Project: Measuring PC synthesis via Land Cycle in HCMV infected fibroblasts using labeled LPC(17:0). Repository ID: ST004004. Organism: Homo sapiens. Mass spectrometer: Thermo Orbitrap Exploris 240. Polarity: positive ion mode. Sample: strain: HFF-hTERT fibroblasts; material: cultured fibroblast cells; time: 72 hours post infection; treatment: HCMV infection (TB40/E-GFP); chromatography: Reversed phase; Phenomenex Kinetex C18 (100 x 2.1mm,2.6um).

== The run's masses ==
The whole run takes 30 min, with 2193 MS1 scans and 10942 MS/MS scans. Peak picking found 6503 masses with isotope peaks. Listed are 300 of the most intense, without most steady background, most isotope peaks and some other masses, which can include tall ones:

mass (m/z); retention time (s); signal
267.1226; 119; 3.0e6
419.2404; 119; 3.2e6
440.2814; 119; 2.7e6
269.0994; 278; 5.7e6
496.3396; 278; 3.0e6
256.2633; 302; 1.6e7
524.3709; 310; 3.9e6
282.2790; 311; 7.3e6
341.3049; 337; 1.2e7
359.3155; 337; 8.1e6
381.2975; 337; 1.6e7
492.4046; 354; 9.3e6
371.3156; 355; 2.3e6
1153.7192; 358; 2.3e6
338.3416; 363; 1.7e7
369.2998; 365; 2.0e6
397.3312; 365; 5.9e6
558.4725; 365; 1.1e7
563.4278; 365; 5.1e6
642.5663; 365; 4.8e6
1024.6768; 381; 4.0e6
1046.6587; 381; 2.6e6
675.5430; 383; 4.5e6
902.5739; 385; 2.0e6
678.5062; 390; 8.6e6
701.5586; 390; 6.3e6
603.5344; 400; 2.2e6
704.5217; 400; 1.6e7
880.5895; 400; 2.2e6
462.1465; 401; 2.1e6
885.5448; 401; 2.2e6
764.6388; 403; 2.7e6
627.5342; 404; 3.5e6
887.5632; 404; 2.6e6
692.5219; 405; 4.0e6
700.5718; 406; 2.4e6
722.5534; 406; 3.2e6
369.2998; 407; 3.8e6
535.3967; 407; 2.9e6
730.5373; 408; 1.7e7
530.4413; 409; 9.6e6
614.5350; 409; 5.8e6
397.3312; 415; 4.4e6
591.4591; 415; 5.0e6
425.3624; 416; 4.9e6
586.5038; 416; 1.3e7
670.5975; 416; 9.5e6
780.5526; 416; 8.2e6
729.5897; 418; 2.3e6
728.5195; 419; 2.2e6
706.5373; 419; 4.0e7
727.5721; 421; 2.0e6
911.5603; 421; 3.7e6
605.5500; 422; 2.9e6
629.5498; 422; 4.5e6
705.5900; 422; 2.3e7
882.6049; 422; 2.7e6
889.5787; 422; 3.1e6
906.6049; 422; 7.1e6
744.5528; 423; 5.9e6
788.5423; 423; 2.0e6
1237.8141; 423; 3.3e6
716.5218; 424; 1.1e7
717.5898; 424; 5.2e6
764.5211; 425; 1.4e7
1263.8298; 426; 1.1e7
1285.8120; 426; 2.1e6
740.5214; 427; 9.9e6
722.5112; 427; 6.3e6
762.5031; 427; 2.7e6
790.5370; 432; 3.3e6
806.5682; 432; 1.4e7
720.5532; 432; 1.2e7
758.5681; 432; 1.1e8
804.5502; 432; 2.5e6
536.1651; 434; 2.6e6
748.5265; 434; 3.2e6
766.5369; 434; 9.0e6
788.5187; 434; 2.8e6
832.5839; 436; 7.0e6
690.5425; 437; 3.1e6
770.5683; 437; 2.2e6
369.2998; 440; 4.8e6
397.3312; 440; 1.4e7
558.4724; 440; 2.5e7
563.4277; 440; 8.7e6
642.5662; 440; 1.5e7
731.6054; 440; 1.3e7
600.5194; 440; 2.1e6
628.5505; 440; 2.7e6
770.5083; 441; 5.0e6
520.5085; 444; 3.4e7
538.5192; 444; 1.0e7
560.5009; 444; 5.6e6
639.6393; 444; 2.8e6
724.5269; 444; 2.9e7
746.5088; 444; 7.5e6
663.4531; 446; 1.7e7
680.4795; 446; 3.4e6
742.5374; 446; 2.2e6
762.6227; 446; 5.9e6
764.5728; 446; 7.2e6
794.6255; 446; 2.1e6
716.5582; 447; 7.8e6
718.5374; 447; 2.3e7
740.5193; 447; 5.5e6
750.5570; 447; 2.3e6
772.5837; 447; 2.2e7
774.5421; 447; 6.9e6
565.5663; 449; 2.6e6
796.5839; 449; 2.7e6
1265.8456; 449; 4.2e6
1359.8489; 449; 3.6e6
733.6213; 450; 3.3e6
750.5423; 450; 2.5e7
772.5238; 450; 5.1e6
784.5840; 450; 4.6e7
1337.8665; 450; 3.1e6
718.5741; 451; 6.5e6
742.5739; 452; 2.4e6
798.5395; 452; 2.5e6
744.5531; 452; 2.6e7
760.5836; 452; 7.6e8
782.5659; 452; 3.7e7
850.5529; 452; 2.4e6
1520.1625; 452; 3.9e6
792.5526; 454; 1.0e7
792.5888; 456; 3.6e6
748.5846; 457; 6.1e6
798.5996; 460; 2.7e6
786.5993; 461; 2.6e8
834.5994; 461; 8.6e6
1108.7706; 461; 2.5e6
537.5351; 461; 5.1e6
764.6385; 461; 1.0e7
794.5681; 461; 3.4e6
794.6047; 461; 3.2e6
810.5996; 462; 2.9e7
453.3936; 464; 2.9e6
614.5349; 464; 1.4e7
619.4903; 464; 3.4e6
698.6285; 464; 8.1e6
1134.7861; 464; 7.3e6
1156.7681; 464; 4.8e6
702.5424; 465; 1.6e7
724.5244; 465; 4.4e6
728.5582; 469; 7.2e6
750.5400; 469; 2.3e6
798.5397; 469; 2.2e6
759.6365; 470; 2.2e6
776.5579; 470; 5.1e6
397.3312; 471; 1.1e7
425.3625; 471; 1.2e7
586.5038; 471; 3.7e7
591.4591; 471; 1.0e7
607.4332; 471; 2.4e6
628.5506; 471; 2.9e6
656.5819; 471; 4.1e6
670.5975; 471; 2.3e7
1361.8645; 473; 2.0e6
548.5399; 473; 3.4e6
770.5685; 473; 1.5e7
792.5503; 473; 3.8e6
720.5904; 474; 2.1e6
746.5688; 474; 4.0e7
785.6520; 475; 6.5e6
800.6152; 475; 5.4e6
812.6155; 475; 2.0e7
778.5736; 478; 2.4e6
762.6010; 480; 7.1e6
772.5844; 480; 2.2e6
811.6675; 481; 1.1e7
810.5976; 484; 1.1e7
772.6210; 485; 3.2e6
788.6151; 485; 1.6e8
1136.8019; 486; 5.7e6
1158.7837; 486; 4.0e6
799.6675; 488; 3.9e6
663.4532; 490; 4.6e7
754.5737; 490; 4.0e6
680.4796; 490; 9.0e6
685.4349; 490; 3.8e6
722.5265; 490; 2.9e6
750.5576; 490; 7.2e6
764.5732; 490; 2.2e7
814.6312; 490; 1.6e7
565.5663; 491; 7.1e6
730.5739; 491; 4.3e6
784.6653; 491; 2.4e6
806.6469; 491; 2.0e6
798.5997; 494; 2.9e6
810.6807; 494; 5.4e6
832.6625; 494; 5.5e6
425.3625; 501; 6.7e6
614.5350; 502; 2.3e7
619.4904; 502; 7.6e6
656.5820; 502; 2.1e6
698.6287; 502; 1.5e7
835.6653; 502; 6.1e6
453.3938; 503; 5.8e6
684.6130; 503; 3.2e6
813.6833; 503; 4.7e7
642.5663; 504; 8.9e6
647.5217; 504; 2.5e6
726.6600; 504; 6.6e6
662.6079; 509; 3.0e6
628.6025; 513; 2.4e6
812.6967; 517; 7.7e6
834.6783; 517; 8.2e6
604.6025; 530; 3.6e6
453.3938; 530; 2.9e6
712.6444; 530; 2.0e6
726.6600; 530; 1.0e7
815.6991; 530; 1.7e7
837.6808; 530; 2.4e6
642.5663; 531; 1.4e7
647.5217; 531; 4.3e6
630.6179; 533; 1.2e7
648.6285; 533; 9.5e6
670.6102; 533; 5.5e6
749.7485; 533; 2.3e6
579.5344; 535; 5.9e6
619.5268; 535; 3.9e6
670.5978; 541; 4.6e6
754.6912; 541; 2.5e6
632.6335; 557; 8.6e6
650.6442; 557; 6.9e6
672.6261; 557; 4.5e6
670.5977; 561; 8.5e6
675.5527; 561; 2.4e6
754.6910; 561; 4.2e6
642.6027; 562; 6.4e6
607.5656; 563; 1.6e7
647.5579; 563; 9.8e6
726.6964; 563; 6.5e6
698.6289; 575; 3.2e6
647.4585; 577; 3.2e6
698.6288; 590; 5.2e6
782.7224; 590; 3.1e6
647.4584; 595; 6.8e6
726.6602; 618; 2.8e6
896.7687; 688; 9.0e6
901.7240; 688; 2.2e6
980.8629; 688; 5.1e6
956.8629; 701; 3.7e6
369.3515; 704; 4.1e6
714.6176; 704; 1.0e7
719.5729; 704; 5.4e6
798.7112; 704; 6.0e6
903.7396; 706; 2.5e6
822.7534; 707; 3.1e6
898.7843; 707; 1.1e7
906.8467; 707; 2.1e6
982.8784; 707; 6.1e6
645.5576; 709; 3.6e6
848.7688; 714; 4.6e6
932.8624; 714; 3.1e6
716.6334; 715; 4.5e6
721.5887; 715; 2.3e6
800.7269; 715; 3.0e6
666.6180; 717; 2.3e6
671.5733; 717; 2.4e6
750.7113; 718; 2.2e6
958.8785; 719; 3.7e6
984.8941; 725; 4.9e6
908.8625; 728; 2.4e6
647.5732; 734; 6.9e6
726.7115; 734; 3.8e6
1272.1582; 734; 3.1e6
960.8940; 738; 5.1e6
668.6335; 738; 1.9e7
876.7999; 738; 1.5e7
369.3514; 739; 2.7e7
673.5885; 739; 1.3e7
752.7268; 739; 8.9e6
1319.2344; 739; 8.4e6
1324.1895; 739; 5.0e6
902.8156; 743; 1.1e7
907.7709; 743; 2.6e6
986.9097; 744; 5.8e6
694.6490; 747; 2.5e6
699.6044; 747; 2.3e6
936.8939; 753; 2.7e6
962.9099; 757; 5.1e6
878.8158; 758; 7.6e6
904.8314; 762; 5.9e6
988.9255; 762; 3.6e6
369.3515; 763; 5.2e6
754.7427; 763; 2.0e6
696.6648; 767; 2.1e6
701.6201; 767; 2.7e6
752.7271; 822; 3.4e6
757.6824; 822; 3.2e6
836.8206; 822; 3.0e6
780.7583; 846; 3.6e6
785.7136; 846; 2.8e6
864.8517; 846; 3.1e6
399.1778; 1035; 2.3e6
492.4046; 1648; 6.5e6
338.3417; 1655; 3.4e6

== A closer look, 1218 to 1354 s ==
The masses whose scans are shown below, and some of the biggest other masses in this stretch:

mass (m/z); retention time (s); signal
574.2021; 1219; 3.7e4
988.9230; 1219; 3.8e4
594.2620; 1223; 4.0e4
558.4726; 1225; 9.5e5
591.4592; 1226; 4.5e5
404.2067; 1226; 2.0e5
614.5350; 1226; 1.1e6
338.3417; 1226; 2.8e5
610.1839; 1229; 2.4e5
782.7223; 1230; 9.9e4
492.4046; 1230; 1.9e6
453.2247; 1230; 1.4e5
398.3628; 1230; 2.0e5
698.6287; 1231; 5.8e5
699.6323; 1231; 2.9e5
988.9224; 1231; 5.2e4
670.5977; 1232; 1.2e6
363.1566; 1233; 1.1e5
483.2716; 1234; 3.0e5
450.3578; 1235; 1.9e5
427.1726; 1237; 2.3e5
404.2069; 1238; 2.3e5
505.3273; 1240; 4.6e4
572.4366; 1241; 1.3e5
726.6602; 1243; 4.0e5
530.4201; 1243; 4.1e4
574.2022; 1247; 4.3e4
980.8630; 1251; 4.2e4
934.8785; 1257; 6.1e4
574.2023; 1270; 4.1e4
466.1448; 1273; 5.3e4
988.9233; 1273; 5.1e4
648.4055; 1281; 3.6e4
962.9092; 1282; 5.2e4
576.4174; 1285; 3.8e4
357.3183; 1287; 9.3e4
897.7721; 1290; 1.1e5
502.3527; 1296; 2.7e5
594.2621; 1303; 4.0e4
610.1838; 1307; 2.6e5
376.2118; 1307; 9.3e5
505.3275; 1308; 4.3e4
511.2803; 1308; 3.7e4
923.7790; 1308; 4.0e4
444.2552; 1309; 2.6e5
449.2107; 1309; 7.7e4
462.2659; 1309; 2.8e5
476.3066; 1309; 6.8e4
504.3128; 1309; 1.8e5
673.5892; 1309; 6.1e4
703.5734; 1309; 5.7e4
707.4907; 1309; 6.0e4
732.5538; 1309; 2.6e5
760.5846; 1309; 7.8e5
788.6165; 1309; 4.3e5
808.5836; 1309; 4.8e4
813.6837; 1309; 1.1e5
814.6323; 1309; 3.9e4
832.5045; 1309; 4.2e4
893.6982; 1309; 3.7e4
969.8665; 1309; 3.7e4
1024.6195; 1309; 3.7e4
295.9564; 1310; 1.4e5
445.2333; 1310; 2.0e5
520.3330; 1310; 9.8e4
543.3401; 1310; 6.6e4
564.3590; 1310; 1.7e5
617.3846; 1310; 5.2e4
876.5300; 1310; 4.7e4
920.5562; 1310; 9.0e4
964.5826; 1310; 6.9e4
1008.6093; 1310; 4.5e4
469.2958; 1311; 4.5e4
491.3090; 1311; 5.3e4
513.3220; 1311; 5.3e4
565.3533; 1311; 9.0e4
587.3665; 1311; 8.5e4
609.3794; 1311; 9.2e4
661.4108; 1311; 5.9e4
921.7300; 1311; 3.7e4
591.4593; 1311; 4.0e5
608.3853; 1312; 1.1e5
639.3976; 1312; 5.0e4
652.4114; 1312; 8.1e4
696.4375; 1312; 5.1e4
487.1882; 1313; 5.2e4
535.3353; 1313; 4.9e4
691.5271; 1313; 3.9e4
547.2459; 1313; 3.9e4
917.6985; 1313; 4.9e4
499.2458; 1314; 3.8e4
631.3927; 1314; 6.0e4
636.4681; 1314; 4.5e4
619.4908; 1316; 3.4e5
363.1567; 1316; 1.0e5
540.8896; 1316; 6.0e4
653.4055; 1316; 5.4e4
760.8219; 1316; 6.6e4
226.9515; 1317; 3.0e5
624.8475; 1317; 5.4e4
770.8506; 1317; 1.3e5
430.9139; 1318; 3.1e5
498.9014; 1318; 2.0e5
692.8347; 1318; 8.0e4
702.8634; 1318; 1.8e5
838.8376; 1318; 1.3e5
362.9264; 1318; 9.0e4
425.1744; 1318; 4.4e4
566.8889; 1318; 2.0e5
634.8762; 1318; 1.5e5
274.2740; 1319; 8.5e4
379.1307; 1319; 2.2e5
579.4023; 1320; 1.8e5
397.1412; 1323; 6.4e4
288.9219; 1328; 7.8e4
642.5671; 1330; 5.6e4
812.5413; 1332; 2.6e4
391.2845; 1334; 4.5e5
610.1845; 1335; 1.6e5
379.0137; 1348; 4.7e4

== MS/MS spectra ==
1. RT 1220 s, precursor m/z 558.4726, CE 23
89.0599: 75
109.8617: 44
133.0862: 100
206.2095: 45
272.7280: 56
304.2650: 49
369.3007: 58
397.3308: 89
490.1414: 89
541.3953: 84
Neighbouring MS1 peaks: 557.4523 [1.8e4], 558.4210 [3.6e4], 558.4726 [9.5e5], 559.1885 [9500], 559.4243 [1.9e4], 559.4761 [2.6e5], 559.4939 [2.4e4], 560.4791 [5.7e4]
Ion C32H64NO6+, likely [M+NH4]+ of C32H60O6; structure open.

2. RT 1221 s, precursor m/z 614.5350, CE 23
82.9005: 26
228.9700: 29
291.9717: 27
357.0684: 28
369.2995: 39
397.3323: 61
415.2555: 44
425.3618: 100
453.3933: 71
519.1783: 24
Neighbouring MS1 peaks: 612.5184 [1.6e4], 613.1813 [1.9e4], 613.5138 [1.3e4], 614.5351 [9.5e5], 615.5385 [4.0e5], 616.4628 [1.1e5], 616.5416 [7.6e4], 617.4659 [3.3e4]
Ion C36H72NO6+, likely [M+NH4]+ of C36H68O6; structure open. Much of the strong signal is not assigned to this ion.

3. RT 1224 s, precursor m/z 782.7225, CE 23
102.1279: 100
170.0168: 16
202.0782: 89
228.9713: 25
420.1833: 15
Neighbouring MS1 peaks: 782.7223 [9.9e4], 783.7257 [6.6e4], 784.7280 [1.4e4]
Composition C48H96NO6+; not identified further.

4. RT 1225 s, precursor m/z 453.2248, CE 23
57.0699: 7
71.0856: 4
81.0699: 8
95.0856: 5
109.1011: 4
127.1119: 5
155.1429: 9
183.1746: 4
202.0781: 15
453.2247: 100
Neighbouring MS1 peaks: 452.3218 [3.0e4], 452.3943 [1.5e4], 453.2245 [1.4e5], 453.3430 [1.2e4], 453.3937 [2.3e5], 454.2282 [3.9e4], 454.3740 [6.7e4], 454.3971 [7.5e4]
Tentative composition C25H34NaO6+. A better scan would help confirm this. (p = 0.78) The spectrum may be mixed.
Peaks: 57.0699 C4H9+; 71.0856 C5H11+; 81.0699 C6H9+; 95.0856 C7H11+; 109.1011 C8H13+; 127.1119 C8H15O+; 155.1429 C10H19O+; 183.1746 C12H23O+; 202.0781 C16H10+•; 453.2247 C25H34NaO6+ precursor
Possible structures for C25H34O6 [M+Na]+ (probability): Budesonide, CCCC1OC2CC3C4CCC5=CC(=O)C=CC5(C)C4C(O)CC3(C)C2(C(=O)CO)O1, p=0.16; other, p=0.84

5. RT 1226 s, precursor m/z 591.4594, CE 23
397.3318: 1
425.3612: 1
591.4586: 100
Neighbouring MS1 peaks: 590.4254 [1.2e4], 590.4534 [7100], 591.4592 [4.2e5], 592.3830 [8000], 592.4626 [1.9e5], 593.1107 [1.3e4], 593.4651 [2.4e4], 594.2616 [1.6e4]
Tentative composition C34H64NaO6+.
Peaks: 397.3318 C24H45O4+; 591.4586 C34H64NaO6+ precursor

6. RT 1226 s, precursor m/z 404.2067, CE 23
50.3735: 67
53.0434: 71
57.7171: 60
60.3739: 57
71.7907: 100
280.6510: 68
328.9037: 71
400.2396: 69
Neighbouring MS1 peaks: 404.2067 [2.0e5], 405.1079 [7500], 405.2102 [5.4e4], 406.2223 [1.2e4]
Tentative composition C22H30NO6+. A better scan would help confirm this. Much of the strong signal is not assigned to this ion.

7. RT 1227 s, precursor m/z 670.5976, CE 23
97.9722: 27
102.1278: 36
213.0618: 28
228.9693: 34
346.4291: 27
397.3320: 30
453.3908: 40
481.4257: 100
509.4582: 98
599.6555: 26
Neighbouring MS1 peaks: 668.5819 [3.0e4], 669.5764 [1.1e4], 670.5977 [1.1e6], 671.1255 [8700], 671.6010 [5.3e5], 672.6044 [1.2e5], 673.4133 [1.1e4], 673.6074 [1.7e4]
Composition C40H80NO6+; not identified further. A better scan would help confirm this.

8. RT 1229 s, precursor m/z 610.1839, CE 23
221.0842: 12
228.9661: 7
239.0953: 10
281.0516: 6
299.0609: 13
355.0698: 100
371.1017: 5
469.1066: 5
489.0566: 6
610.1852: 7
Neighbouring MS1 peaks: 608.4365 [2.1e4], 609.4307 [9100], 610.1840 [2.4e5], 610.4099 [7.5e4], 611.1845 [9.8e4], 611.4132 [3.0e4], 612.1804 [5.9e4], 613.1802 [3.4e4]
Likely siloxane background ion. (p = 0.95)

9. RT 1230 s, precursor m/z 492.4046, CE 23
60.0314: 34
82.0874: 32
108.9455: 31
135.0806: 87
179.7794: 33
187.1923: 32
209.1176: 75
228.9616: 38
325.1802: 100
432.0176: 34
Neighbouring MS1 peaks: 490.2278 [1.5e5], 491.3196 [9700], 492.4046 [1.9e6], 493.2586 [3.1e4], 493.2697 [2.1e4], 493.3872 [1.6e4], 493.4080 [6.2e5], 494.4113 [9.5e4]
Tentative composition C30H54NO4+. A better scan would help confirm this. Much of the strong signal is not assigned to this ion.

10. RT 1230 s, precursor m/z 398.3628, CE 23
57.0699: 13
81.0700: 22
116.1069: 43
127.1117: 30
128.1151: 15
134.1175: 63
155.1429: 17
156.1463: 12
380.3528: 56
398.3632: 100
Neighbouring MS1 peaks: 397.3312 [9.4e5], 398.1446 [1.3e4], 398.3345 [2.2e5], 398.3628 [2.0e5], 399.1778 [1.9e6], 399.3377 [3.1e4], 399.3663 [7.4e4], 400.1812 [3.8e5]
Tentatively the lipid FA 18:1 amide of diisopropanolamine (C24H47NO3, [M+H]+). (p = 0.56) The spectrum may be mixed.
Peaks: 57.0699 C4H9+; 81.0700 C6H9+; 116.1069 C6H14NO+; 127.1117 C8H15O+; 134.1175 C6H16NO2+; 155.1429 C10H19O+; 380.3528 C24H46NO2+; 398.3632 C24H48NO3+ precursor

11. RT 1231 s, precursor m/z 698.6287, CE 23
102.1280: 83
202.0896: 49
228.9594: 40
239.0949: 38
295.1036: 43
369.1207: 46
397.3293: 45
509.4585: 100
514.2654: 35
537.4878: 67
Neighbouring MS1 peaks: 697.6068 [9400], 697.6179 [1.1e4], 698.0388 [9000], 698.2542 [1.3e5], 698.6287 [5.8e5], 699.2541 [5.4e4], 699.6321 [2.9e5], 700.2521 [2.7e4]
Tentative composition C42H84NO6+.

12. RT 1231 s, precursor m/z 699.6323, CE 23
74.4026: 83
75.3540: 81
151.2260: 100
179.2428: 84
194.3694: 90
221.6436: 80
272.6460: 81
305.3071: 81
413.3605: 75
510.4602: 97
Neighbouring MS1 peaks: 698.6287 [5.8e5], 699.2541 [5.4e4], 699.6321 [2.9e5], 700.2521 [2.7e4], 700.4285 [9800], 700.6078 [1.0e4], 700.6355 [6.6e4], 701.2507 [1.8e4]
Tentative composition C42H84NO6+. What was isolated is the M+1 isotope of that ion.

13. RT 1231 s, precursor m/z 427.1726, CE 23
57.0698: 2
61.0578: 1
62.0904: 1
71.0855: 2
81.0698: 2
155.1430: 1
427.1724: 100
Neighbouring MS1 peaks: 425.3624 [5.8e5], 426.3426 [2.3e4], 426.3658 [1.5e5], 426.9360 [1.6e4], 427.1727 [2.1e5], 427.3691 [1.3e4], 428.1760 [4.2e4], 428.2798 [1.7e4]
Tentative composition C22H28NaO7+. This ion alone may not settle the call. (p = 0.66).
Peaks: 57.0698 C4H9+; 71.0855 C5H11+; 81.0698 C6H9+; 155.1430 C10H19O+; 427.1724 C22H28NaO7+ precursor

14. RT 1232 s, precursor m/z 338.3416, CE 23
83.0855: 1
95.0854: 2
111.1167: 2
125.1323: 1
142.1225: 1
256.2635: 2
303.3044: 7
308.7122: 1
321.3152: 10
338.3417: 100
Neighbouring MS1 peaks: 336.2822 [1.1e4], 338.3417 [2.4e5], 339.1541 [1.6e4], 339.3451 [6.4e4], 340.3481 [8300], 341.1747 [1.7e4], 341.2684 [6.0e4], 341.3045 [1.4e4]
Tentatively the lipid FA 22:1 amide (C22H43NO, [M+H]+). (p = 0.68).
Peaks: 83.0855 C6H11+; 95.0854 C7H11+; 111.1167 C8H15+; 125.1323 C9H17+; 142.1225 C8H16NO+; 256.2635 C16H34NO+; 303.3044 C22H39+; 321.3152 C22H41O+; 338.3417 C22H44NO+ precursor

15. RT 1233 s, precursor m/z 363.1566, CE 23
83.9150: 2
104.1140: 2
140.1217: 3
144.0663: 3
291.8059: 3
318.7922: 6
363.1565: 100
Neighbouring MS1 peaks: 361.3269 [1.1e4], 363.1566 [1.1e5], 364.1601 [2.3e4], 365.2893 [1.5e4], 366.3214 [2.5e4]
Tentative composition C21H24NaO4+. This ion alone may not settle the call.

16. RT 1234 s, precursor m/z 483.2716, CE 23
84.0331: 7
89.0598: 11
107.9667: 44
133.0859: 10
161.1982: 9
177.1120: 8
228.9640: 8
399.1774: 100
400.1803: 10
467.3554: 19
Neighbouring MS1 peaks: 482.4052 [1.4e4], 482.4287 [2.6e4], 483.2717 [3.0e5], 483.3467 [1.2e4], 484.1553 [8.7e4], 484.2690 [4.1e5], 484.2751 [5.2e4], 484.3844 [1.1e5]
No annotation.

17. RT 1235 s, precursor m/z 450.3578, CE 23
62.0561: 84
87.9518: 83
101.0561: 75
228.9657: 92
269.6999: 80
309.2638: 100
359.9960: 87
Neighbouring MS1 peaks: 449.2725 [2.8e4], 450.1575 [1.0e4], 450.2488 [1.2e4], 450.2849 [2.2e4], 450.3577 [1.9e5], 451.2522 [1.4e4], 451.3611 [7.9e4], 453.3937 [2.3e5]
Tentative composition C27H48NO4+. A better scan would help confirm this. Much of the strong signal is not assigned to this ion.

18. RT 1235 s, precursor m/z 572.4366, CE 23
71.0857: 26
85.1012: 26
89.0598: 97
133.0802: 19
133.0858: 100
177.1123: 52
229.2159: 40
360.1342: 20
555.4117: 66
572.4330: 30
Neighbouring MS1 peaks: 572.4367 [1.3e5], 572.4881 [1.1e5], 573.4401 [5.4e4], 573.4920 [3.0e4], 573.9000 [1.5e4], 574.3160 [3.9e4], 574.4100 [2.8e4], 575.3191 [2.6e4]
[M+NH4]+ of C28H58O10; a weak lead is CCCCCCCCCCOCCOCCOCCOCCOCCOCCOCCOCCOCCO or something close to it. (p = 0.52). Likely class: Organooxygen compounds.
Peaks: 71.0857 C5H11+; 85.1012 C6H13+; 89.0598 C4H9O2+; 133.0858 C6H13O3+; 177.1123 C8H17O4+; 229.2159 C14H29O2+; 555.4117 C28H59O10+; 572.4330 C28H62NO10+ precursor

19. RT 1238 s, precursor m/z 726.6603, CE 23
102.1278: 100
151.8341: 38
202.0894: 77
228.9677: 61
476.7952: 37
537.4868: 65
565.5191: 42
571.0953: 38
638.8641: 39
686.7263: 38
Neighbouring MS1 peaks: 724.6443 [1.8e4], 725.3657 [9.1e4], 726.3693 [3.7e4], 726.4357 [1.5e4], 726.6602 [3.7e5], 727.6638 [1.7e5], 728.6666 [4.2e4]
Composition C44H88NO6+; not identified further.

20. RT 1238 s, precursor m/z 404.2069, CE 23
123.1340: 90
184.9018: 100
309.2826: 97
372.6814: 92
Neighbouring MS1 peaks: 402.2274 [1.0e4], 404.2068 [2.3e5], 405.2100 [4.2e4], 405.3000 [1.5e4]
Tentative composition C22H30NO6+. A better scan would help confirm this. Much of the strong signal is not assigned to this ion.

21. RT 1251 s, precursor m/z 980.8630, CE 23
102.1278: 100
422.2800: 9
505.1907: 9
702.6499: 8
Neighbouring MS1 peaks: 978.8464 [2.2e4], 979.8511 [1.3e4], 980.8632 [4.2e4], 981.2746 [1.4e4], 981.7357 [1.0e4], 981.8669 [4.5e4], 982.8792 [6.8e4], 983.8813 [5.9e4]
Composition C63H114NO6+; not identified further. (p = 0.91) Likely class: Glycerolipids.

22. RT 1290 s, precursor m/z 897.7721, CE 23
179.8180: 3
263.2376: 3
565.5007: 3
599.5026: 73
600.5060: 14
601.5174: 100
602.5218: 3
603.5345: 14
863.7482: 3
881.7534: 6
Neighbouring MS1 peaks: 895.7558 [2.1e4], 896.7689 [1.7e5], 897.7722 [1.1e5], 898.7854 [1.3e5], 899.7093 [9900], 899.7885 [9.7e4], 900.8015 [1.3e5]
Tentative composition C57H102NO6+.

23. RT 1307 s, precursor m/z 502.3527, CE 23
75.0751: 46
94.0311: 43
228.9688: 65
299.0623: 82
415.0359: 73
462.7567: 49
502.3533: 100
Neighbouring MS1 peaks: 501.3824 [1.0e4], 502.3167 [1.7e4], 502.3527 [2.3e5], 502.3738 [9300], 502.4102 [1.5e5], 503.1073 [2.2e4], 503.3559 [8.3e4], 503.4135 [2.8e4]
Likely siloxane background ion. (p = 0.95)

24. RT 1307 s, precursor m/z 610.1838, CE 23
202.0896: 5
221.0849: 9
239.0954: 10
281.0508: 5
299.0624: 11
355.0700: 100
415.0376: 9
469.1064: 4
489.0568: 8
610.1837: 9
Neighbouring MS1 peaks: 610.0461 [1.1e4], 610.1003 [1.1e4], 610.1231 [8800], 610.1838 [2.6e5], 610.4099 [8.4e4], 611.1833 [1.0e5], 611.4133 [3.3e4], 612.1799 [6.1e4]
Likely siloxane background ion. (p = 0.95)

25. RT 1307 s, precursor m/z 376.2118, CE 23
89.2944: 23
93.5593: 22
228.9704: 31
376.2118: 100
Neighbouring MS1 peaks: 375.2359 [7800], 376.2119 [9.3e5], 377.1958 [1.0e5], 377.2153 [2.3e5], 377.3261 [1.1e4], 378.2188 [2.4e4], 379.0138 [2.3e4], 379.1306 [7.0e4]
Tentative composition C21H30NO5+. A better scan would help confirm this.

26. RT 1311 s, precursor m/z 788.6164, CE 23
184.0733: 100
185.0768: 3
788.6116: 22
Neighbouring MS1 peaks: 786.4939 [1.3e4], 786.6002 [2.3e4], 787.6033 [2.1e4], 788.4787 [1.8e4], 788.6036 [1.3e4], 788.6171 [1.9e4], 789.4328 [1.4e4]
Ion C44H87NO8P+, likely [M+H]+ of C44H86NO8P; structure open. (p = 0.93). Likely class: Glycerophospholipids.
Peaks: 184.0733 C5H15NO4P+; 788.6116 C44H87NO8P+ precursor

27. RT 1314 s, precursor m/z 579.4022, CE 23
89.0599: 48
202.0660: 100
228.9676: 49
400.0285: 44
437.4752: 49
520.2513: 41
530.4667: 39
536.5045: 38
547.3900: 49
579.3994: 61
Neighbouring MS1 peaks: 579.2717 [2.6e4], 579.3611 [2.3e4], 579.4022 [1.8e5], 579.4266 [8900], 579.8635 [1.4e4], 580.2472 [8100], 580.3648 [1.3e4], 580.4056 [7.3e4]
Tentative composition C32H60KO6+. This ion alone may not settle the call.

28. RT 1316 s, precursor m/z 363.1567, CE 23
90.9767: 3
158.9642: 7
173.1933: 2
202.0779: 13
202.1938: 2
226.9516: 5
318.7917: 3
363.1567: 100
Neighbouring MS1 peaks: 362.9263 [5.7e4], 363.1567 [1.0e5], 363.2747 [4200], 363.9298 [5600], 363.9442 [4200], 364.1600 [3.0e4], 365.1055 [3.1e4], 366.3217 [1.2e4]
Tentative composition C21H24NaO4+. This ion alone may not settle the call.

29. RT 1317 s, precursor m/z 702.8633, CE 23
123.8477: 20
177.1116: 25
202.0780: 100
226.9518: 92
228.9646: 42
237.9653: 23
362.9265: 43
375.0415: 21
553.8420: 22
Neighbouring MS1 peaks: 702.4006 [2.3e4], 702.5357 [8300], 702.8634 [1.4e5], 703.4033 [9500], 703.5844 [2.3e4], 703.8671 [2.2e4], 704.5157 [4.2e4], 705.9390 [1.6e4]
Likely salt cluster ion. A better scan would help confirm this. (p = 0.81)

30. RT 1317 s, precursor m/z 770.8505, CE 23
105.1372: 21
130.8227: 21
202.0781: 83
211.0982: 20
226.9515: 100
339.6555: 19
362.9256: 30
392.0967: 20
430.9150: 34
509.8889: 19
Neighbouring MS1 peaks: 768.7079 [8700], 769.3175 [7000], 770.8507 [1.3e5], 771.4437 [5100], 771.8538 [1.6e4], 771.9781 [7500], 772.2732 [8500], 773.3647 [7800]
Likely salt cluster ion. A better scan would help confirm this. (p = 0.88)

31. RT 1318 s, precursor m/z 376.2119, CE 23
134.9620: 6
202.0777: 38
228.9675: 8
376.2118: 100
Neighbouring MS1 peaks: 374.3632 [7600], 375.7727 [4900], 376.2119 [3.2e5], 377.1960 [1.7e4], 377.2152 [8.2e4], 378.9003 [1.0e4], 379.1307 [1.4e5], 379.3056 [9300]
[M+NH4]+ of C21H26O5; best candidate, uncertain: Bisphenol A (2,3-dihydroxypropyl) glycidyl ether, CC(C)(c1ccc(OCC(O)CO)cc1)c1ccc(OCC2CO2)cc1. A better scan would help confirm this. (p = 0.53).
Peaks: 202.0777 C16H10+•; 376.2118 C21H30NO5+ precursor
Possible structures for C21H26O5 [M+NH4]+ (probability): Bisphenol A (2,3-dihydroxypropyl) glycidyl ether, CC(C)(c1ccc(OCC(O)CO)cc1)c1ccc(OCC2CO2)cc1, p=0.53; other, p=0.47

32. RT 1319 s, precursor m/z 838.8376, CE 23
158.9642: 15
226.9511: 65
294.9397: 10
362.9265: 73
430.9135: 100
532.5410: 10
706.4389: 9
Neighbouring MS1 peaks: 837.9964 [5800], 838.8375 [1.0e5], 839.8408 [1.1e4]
Likely salt cluster ion. (p = 0.89)

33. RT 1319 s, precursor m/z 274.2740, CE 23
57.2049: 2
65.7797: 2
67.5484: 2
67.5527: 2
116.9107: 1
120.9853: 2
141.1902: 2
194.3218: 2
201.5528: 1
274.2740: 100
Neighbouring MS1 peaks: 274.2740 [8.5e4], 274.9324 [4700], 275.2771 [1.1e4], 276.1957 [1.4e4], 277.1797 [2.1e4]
Tentative composition C16H36NO2+. A better scan would help confirm this.

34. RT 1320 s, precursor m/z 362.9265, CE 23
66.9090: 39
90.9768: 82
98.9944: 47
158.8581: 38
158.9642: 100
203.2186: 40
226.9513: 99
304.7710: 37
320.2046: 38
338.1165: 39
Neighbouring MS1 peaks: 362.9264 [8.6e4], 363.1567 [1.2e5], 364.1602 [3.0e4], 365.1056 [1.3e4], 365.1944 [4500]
Likely salt cluster ion. (p = 0.65) The spectrum may be mixed.

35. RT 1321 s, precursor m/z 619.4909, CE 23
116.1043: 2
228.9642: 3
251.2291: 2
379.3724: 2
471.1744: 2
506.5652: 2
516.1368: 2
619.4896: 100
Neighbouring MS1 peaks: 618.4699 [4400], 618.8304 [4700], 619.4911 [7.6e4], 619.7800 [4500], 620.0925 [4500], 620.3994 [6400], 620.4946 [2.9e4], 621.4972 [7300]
Composition C36H68NaO6+; not identified further. This ion alone may not settle the call.

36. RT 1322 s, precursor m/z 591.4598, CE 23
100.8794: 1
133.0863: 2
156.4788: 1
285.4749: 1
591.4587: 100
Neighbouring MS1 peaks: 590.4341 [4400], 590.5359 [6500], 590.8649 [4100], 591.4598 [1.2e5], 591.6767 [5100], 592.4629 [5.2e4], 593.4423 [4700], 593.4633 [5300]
Composition C34H64NaO6+; not identified further. This ion alone may not settle the call.

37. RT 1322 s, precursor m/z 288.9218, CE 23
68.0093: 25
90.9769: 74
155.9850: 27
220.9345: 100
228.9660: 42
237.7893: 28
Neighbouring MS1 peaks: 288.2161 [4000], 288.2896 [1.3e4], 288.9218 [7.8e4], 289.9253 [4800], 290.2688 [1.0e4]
Likely inorganic or metal-containing ion. (p = 0.65)

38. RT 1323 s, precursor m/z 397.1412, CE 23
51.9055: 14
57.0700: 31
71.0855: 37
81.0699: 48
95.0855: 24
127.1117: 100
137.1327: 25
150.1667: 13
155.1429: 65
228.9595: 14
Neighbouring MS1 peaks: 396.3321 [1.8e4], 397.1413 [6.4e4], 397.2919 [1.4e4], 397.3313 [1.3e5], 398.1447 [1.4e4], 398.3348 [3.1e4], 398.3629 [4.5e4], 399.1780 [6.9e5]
Tentative formulas, best first: C19H26O7P+, score 0.51. The first would be C19H25O7P as [M+H]+. Assuming C19H26O7P+: assigned product ions: 155.1429 C10H19O+, 137.1327 C10H17+, 127.1117 C8H15O+, 95.0855 C7H11+, 81.0699 C6H9+, 71.0855 C5H11+, 57.0700 C4H9+. The spectrum may be mixed.

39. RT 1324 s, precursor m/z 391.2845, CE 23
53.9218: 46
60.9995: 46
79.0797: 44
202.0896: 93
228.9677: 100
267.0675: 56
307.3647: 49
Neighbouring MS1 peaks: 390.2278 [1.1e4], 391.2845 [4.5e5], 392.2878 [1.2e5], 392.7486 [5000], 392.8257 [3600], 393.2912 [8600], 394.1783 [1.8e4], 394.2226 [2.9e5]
Tentative composition C24H39O4+. This ion alone may not settle the call. Much of the strong signal is not assigned to this ion.

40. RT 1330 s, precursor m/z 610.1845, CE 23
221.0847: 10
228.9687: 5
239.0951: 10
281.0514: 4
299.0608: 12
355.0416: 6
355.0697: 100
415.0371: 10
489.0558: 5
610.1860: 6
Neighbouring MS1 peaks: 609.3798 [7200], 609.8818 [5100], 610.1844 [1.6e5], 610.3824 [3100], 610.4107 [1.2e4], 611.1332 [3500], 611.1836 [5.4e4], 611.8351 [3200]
Likely siloxane background ion. (p = 0.95)

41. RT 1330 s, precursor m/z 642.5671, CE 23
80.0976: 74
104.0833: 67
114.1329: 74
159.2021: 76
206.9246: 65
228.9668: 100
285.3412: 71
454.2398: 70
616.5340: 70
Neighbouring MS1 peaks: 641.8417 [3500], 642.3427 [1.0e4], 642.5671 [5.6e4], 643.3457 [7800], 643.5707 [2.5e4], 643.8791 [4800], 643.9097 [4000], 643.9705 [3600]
Tentative composition C38H76NO6+. A better scan would help confirm this. Much of the strong signal is not assigned to this ion.

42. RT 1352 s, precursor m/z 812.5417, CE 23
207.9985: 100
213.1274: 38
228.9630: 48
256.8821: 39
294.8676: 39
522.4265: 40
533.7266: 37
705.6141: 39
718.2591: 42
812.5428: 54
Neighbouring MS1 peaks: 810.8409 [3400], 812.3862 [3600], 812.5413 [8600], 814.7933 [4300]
Tentative composition C44H79NO10P+. A better scan would help confirm this.

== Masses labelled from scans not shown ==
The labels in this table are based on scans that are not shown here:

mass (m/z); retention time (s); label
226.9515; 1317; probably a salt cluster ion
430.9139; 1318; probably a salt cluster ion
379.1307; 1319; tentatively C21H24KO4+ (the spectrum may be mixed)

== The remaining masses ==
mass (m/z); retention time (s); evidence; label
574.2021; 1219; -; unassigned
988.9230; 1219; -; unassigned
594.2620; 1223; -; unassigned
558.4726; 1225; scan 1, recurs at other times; probably C32H60O6 [M+NH4]+ (perhaps background, or a peak's tail)
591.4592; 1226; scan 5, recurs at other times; tentatively C34H64NaO6+ (perhaps background, or a peak's tail)
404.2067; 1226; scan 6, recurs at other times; tentatively C22H30NO6+ (the spectrum may be mixed) (perhaps background, or a peak's tail)
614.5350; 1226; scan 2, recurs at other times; probably C36H68O6 [M+NH4]+ (the spectrum may be mixed) (perhaps background, or a peak's tail)
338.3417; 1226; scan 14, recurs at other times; tentatively FA 22:1 amide, C22H43NO [M+H]+, usually a lab contaminant (perhaps background, or a peak's tail)
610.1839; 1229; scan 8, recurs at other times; probably a siloxane background ion (perhaps background, or a peak's tail)
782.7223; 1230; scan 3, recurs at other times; probably C48H96NO6+ (perhaps background, or a peak's tail)
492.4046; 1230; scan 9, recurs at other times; tentatively C30H54NO4+ (the spectrum may be mixed) (perhaps background, or a peak's tail)
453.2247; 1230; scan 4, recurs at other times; tentatively C25H34NaO6+ (the spectrum may be mixed) (perhaps background, or a peak's tail)
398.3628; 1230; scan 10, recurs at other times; tentatively FA 18:1 amide of diisopropanolamine, C24H47NO3 [M+H]+ (the spectrum may be mixed), usually a lab contaminant (perhaps background, or a peak's tail)
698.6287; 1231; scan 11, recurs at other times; tentatively C42H84NO6+ (perhaps background, or a peak's tail)
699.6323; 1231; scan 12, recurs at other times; perhaps an isotope peak of C42H84NO6+ (perhaps background, or a peak's tail)
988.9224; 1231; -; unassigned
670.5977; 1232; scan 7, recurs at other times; probably C40H80NO6+ (perhaps background, or a peak's tail)
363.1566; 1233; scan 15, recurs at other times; tentatively C21H24NaO4+ (perhaps background, or a peak's tail)
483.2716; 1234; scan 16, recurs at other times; unassigned (perhaps background, or a peak's tail)
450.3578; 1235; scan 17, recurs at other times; tentatively C27H48NO4+ (the spectrum may be mixed) (perhaps background, or a peak's tail)
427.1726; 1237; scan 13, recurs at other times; tentatively C22H28NaO7+ (perhaps background, or a peak's tail)
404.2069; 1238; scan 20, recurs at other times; tentatively C22H30NO6+ (the spectrum may be mixed) (perhaps background, or a peak's tail)
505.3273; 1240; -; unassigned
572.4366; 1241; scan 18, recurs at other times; tentatively CCCCCCCCCCOCCOCCOCCOCCOCCOCCOCCOCCOCCO or an isomer, C28H58O10 [M+NH4]+, usually a lab contaminant (perhaps background, or a peak's tail)
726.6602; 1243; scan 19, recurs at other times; probably C44H88NO6+ (perhaps background, or a peak's tail)
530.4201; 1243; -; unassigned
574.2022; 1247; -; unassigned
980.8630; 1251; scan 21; C63H114NO6+
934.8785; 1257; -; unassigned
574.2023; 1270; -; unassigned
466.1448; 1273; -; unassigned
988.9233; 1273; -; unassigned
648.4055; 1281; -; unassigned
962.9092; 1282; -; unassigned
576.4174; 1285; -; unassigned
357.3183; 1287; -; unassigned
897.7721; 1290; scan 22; perhaps an isotope peak of C57H102NO6+
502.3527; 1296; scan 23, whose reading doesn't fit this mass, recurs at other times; unassigned (perhaps background, or a peak's tail)
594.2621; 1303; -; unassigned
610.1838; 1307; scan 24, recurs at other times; probably a siloxane background ion (perhaps background, or a peak's tail)
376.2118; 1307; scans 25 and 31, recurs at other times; tentatively Bisphenol A (2,3-dihydroxypropyl) glycidyl ether, C21H26O5 [M+NH4]+, usually a lab contaminant (perhaps background, or a peak's tail)
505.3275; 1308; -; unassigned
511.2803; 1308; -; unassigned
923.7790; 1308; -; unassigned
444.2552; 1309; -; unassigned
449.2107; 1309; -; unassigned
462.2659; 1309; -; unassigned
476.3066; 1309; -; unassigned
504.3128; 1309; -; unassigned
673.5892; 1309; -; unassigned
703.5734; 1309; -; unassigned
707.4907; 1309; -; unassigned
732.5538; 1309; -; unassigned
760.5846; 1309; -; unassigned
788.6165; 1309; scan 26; probably C44H86NO8P [M+H]+
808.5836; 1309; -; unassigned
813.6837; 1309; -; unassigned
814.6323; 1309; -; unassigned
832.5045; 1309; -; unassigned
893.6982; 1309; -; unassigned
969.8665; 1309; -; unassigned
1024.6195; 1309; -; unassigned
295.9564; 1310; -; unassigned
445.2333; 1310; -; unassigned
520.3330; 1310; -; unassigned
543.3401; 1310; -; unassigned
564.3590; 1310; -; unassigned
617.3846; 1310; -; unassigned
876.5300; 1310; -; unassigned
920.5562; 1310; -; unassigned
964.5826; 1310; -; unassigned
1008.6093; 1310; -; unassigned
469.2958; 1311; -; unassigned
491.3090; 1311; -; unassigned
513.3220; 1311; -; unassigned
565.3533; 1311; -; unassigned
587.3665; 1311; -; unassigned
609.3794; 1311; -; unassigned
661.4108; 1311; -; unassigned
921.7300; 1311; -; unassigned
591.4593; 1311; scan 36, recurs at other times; probably C34H64NaO6+ (perhaps background, or a peak's tail)
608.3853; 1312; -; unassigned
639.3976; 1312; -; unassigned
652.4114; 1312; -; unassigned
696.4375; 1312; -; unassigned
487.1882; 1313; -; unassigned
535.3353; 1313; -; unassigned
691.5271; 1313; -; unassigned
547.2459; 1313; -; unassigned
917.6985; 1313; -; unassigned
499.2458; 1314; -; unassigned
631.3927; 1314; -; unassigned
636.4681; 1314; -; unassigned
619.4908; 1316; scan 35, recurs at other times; probably C36H68NaO6+ (perhaps background, or a peak's tail)
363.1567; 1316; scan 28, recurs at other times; tentatively C21H24NaO4+ (perhaps background, or a peak's tail)
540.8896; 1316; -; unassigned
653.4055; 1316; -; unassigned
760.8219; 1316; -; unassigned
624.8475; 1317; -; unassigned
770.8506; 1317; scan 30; probably a salt cluster ion
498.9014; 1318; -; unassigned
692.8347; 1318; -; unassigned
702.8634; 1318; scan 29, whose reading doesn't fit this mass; unassigned
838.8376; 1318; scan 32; probably a salt cluster ion
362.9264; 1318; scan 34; probably a salt cluster ion
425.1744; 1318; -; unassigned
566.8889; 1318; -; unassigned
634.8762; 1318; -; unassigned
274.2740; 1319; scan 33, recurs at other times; tentatively C16H36NO2+ (perhaps background, or a peak's tail)
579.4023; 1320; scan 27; tentatively C32H60KO6+
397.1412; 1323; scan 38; unassigned
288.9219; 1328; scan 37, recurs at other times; probably an inorganic or metal-containing ion (perhaps background, or a peak's tail)
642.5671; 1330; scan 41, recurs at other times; tentatively C38H76NO6+ (the spectrum may be mixed) (perhaps background, or a peak's tail)
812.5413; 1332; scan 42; tentatively C44H79NO10P+
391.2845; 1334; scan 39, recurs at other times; tentatively C24H39O4+ (the spectrum may be mixed) (perhaps background, or a peak's tail)
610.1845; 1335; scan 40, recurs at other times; probably a siloxane background ion (perhaps background, or a peak's tail)
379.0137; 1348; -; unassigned